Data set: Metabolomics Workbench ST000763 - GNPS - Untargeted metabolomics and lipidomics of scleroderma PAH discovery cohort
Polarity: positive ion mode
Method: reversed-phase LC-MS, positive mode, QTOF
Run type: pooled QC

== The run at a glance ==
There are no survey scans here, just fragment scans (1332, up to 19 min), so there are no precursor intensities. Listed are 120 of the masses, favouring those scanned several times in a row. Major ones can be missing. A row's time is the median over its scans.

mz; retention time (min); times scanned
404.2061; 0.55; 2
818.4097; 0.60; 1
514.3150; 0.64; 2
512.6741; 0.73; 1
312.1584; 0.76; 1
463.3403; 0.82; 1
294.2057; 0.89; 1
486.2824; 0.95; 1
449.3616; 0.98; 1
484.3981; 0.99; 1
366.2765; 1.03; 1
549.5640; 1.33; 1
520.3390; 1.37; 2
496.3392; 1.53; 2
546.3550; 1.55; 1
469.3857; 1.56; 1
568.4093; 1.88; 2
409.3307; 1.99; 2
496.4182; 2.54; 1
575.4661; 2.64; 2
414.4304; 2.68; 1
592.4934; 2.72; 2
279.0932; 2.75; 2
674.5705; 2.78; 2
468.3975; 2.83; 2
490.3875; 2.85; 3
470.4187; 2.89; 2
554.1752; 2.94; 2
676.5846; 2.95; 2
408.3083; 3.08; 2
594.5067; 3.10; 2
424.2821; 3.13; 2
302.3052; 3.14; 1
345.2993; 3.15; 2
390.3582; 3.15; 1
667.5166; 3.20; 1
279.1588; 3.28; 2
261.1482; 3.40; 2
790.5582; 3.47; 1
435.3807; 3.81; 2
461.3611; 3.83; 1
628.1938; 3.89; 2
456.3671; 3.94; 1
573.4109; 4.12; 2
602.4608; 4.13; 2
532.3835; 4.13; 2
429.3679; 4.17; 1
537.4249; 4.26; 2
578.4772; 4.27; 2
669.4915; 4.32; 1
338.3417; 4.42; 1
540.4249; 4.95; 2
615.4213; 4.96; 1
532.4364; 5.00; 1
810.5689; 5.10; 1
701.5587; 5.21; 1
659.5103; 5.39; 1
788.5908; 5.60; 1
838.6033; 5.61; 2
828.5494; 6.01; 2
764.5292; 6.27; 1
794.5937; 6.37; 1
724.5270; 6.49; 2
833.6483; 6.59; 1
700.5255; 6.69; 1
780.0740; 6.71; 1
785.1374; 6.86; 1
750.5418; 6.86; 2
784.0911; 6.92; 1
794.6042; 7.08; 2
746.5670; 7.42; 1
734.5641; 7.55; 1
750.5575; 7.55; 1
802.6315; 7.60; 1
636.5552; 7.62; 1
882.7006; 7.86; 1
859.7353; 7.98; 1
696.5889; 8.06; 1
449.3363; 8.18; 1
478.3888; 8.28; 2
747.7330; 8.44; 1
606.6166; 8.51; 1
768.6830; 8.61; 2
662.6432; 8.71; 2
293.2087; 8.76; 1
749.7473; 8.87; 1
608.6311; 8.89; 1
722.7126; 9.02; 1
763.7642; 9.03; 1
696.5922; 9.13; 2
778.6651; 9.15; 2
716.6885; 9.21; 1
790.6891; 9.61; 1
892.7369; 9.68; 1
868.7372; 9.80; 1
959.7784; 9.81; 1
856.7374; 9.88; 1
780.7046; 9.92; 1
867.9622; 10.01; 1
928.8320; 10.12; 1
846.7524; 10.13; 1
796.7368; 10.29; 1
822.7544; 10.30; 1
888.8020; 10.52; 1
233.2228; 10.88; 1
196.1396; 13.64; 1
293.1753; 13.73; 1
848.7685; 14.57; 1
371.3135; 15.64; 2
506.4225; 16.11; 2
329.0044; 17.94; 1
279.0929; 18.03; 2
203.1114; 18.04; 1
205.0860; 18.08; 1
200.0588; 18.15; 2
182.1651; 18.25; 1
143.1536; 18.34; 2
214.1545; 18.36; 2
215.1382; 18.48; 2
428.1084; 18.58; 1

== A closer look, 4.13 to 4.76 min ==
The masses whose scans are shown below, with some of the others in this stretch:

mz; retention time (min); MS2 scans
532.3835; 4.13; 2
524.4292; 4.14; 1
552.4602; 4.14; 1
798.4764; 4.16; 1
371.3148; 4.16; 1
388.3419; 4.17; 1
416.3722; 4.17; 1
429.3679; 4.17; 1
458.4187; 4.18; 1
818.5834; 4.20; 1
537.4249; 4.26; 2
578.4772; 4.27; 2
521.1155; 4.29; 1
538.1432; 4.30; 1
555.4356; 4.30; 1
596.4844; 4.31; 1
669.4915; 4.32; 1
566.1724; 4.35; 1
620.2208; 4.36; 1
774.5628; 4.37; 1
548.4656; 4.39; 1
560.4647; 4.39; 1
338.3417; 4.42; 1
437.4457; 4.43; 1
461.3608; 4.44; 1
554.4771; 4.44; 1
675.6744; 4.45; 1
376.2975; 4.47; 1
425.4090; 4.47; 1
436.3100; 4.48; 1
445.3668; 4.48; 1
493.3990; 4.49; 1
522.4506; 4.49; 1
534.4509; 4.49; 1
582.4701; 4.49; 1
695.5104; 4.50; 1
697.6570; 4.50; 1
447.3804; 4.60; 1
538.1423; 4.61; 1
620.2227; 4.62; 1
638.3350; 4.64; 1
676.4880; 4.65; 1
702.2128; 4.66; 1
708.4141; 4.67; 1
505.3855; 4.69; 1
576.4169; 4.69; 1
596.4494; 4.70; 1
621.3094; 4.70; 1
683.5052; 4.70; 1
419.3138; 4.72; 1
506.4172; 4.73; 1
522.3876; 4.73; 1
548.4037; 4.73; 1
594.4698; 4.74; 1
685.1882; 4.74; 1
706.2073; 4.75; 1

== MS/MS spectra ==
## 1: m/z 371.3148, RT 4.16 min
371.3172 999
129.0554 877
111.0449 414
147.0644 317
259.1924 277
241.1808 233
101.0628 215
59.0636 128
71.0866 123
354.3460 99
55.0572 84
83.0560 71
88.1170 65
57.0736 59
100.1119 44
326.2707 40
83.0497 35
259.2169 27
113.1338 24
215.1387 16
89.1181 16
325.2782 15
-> Composition C22H43O4+; not identified further. Class: Fatty Acyls. A better scan would help confirm this.
Assigned peaks:
  71.0866 C5H11+
  83.0497 C5H7O+
  111.0449 C6H7O2+
  129.0554 C6H9O3+
  241.1808 C14H25O3+
  259.1924 C14H27O4+
  371.3172 C22H43O4+ (precursor)

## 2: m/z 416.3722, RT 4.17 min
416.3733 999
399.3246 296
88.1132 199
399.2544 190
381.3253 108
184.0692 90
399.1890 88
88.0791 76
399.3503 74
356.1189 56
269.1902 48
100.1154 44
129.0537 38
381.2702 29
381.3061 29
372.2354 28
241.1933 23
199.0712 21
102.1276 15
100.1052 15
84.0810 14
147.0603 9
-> Tentative composition C24H50NO4+. A better scan would help confirm this.

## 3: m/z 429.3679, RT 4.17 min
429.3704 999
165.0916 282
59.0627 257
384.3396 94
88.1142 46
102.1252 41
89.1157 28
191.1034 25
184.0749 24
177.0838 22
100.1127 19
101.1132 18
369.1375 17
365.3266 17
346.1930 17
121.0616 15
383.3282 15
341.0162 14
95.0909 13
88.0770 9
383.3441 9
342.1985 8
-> Composition C24H49N2O4+; not identified further. Another ion of the same compound would help confirm this.

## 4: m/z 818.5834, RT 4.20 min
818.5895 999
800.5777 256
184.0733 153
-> Likely formula C44H84NO10P ([M+H]+, ion C44H85NO10P+). Class: Glycerophospholipids.
Assigned peaks:
  184.0733 C5H15NO4P+
  800.5777 C44H83NO9P+ (loss of H2O)
  818.5895 C44H85NO10P+ (precursor)

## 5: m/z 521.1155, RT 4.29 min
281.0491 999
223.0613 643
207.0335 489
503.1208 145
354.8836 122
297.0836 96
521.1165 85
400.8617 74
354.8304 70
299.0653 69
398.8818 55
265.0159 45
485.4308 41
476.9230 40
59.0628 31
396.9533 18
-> Likely siloxane background ion.

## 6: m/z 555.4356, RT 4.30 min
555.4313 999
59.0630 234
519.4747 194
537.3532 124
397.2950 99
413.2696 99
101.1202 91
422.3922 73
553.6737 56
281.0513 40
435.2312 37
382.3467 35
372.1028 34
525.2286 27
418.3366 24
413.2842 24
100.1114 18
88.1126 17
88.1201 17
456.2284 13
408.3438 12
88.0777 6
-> By mass alone: 100.1114 C6H14N+, 88.1126 C5H14N+. No formula scored well. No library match.

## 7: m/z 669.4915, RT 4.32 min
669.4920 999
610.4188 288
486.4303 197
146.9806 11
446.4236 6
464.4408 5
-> A weak lead: SM 30:1;O2, C35H71N2O6P, [M+Na]+.
Assigned peaks:
  610.4188 C32H62NNaO6P+ (loss of C3H9N)
  669.4920 C35H71N2NaO6P+ (precursor)

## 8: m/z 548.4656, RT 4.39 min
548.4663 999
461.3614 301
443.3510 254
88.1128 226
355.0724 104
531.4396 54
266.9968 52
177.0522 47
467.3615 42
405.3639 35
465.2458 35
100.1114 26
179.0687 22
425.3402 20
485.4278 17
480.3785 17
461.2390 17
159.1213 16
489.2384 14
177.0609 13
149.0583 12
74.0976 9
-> Tentative composition C34H62NO4+. A better scan would help confirm this.
Assigned peaks:
  461.3614 C29H49O4+ (loss of C5H13N)
  531.4396 C34H59O4+ (loss of NH3)
  548.4663 C34H62NO4+ (precursor)

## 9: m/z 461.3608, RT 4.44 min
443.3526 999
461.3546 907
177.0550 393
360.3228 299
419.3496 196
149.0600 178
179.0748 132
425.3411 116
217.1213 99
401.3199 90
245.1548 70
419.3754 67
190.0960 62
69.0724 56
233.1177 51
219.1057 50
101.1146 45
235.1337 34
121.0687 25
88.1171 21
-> Mass differences fit H2O to 443.3526, 2 H2O to 425.3411. No formula scored well. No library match.

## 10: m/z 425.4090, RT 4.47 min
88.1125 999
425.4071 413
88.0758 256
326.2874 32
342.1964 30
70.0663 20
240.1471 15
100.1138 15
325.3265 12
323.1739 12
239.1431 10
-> Ranked ion formulas (unconfirmed): C26H53N2O2+, score 0.62. Top candidate: [M+H]+ of C26H52N2O2. If C26H53N2O2+: fragment formulas: 88.1125 C5H14N+, 88.0758 C4H10NO+. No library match.

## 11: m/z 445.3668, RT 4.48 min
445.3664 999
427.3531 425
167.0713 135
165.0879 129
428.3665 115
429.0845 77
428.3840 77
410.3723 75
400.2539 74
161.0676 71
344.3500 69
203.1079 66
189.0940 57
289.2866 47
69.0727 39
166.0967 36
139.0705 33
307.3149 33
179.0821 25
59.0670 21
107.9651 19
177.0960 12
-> Tentative composition C29H49O3+.

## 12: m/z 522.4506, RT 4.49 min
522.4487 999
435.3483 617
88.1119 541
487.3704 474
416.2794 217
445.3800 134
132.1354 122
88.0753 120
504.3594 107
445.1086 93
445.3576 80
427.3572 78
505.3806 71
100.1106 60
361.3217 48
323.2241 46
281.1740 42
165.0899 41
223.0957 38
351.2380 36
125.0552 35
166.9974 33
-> By mass alone: 88.1119 C5H14N+, 88.0753 C4H10NO+. No formula scored well. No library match.

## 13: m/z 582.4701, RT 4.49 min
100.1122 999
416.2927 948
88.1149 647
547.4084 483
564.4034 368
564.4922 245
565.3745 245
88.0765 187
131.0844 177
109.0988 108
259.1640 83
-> By mass alone: 100.1122 C6H14N+, 88.0765 C4H10NO+. No formula scored well. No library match.

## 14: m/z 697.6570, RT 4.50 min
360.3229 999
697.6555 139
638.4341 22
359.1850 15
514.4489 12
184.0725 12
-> Tentative composition C44H86N2NaO2+.
Assigned peaks:
  360.3229 C22H43NNaO+
  697.6555 C44H86N2NaO2+ (precursor)

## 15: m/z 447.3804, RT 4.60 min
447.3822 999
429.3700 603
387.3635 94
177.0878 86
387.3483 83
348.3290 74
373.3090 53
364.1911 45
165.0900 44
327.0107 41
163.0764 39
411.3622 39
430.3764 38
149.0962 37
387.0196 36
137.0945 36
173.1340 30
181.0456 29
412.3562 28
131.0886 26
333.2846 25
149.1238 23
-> Composition C29H51O3+; not identified further. A better scan would help confirm this.

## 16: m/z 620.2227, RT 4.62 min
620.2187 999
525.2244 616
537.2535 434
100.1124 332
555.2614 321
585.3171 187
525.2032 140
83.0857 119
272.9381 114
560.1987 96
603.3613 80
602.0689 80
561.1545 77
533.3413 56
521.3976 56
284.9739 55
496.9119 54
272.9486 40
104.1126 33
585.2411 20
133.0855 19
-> By mass alone: 100.1124 C6H14N+, 83.0857 C6H11+. No formula scored well. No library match.

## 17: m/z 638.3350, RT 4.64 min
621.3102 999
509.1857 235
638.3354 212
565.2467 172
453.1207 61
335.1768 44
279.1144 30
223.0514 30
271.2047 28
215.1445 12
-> Tentative composition C33H54NO7P2+.
Assigned peaks:
  509.1857 C25H35O7P2+
  565.2467 C29H43O7P2+ (loss of C4H11N)
  621.3102 C33H51O7P2+ (loss of NH3)
  638.3354 C33H54NO7P2+ (precursor)
Candidates for C33H50O7P2 [M+NH4]+, with the chance of each:
  CC(C)(C)c1ccc(OP2OCC3(CO2)COP(=O)(Oc2ccc(C(C)(C)C)cc2C(C)(C)C)OC3)c(C(C)(C)C)c1, p=39%
  something else, p=61%

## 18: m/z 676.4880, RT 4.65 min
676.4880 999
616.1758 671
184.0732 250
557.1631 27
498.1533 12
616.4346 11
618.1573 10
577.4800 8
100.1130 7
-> Composition C36H71NO8P+; not identified further.

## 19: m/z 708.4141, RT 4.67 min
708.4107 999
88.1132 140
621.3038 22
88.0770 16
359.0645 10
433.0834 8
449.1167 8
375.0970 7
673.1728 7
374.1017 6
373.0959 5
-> By mass alone: 88.1132 C5H14N+. Ranked ion formulas (unconfirmed): C34H62NO14+, score 0.09. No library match.

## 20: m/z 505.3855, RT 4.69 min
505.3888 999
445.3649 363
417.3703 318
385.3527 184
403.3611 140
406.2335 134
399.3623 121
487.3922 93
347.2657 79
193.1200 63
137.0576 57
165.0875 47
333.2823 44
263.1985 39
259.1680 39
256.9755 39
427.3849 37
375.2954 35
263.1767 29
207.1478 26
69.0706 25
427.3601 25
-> Mass differences fit C2H4O2 to 445.3649. By mass alone: 69.0706 C5H9+. No formula scored well. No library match.

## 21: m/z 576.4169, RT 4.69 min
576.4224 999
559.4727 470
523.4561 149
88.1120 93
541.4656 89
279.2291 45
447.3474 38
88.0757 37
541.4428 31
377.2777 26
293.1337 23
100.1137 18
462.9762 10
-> By mass alone: 88.1120 C5H14N+, 88.0757 C4H10NO+. No formula scored well. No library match.

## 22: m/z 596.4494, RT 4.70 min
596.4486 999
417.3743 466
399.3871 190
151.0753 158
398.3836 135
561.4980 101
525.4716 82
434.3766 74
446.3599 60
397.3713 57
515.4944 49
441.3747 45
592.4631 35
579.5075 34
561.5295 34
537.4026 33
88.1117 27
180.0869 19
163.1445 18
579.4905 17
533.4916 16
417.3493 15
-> By mass alone: 88.1117 C5H14N+. Ranked ion formulas (unconfirmed): C38H62NO2S+, score 0.12. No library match.

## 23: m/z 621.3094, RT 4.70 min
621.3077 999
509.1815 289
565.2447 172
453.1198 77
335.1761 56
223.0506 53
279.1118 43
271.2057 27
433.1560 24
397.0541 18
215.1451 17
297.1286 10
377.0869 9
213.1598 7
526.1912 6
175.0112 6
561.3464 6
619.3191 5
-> Tentative composition C33H51O7P2+. A better scan would help confirm this.

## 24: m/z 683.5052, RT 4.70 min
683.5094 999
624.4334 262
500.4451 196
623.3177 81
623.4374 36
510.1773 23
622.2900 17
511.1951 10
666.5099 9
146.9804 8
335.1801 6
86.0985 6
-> Tentative composition C36H73N2NaO6P+.

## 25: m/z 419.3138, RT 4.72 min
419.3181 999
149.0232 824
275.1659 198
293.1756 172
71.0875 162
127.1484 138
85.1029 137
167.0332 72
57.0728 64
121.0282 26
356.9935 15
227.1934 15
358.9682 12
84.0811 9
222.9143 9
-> [M+H]+ of C26H42O4; probably Diisononyl phthalate, CC(C)CCCCCCOC(=O)c1ccccc1C(=O)OCCCCCCC(C)C or a near isomer. Class: Benzene and substituted derivatives.
Assigned peaks:
  127.1484 C9H19+
  149.0232 C8H5O3+
  275.1659 C17H23O3+
  293.1756 C17H25O4+
  419.3181 C26H43O4+ (precursor)

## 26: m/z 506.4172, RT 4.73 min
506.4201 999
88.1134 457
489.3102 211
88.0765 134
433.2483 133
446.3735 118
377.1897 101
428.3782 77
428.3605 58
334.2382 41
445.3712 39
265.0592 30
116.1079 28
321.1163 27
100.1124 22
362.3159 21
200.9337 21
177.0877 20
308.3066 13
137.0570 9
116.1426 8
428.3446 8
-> By mass alone: 116.1079 C6H14NO+, 88.0765 C4H10NO+. No formula scored well. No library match.

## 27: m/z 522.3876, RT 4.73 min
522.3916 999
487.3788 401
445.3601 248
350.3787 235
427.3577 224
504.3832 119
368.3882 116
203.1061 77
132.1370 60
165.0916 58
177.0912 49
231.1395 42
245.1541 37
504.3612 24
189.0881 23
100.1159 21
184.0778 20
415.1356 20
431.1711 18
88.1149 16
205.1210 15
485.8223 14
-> A weak lead: LPE O-22:1, C27H56NO6P, [M+H]+. A better scan would help confirm this.
Assigned peaks:
  165.0916 C10H13O2+
  177.0912 C11H13O2+
  203.1061 C13H15O2+
  231.1395 C15H19O2+
  245.1541 C16H21O2+
  350.3787 C24H48N+
  368.3882 C24H50NO+
  504.3832 C27H55NO5P+ (loss of H2O)
  522.3916 C27H57NO6P+ (precursor)

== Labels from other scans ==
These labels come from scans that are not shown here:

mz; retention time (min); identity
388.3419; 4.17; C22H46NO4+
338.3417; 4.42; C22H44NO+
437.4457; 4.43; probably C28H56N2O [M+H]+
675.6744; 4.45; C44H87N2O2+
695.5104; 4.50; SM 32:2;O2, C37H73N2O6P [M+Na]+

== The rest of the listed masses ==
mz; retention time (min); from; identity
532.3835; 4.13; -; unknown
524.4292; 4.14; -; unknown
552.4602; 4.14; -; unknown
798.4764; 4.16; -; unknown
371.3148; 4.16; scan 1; probably C22H43O4+
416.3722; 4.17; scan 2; tentatively C24H50NO4+
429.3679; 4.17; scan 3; probably C24H49N2O4+
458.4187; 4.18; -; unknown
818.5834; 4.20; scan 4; probably C44H84NO10P [M+H]+
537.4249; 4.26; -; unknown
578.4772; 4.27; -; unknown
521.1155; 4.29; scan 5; probably a siloxane background ion
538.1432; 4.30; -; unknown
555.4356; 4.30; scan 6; unknown
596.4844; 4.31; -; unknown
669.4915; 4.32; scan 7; tentatively SM 30:1;O2, C35H71N2O6P [M+Na]+
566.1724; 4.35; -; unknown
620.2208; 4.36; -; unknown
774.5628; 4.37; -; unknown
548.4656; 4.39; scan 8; tentatively C34H62NO4+
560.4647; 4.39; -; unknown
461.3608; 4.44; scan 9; unknown
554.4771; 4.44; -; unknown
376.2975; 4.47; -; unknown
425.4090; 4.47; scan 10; unknown
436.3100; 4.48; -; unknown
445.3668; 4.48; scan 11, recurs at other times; tentatively C29H49O3+ (perhaps background, or a peak's tail)
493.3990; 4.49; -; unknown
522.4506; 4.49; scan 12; unknown
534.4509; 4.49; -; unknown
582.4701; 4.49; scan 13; unknown
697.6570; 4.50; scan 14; tentatively C44H86N2NaO2+
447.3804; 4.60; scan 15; probably C29H51O3+
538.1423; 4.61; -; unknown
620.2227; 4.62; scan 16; unknown
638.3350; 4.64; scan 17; tentatively C33H54NO7P2+
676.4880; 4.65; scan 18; probably C36H71NO8P+
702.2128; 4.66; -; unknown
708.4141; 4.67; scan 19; unknown
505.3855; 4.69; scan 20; unknown
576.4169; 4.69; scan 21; unknown
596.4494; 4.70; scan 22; unknown
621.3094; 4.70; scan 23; tentatively C33H51O7P2+
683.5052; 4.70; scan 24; tentatively C36H73N2NaO6P+
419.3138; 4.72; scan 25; likely Diisononyl phthalate or an isomer, C26H42O4 [M+H]+, usually a lab contaminant
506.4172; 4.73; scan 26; unknown
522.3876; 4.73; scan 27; tentatively LPE O-22:1, C27H56NO6P [M+H]+
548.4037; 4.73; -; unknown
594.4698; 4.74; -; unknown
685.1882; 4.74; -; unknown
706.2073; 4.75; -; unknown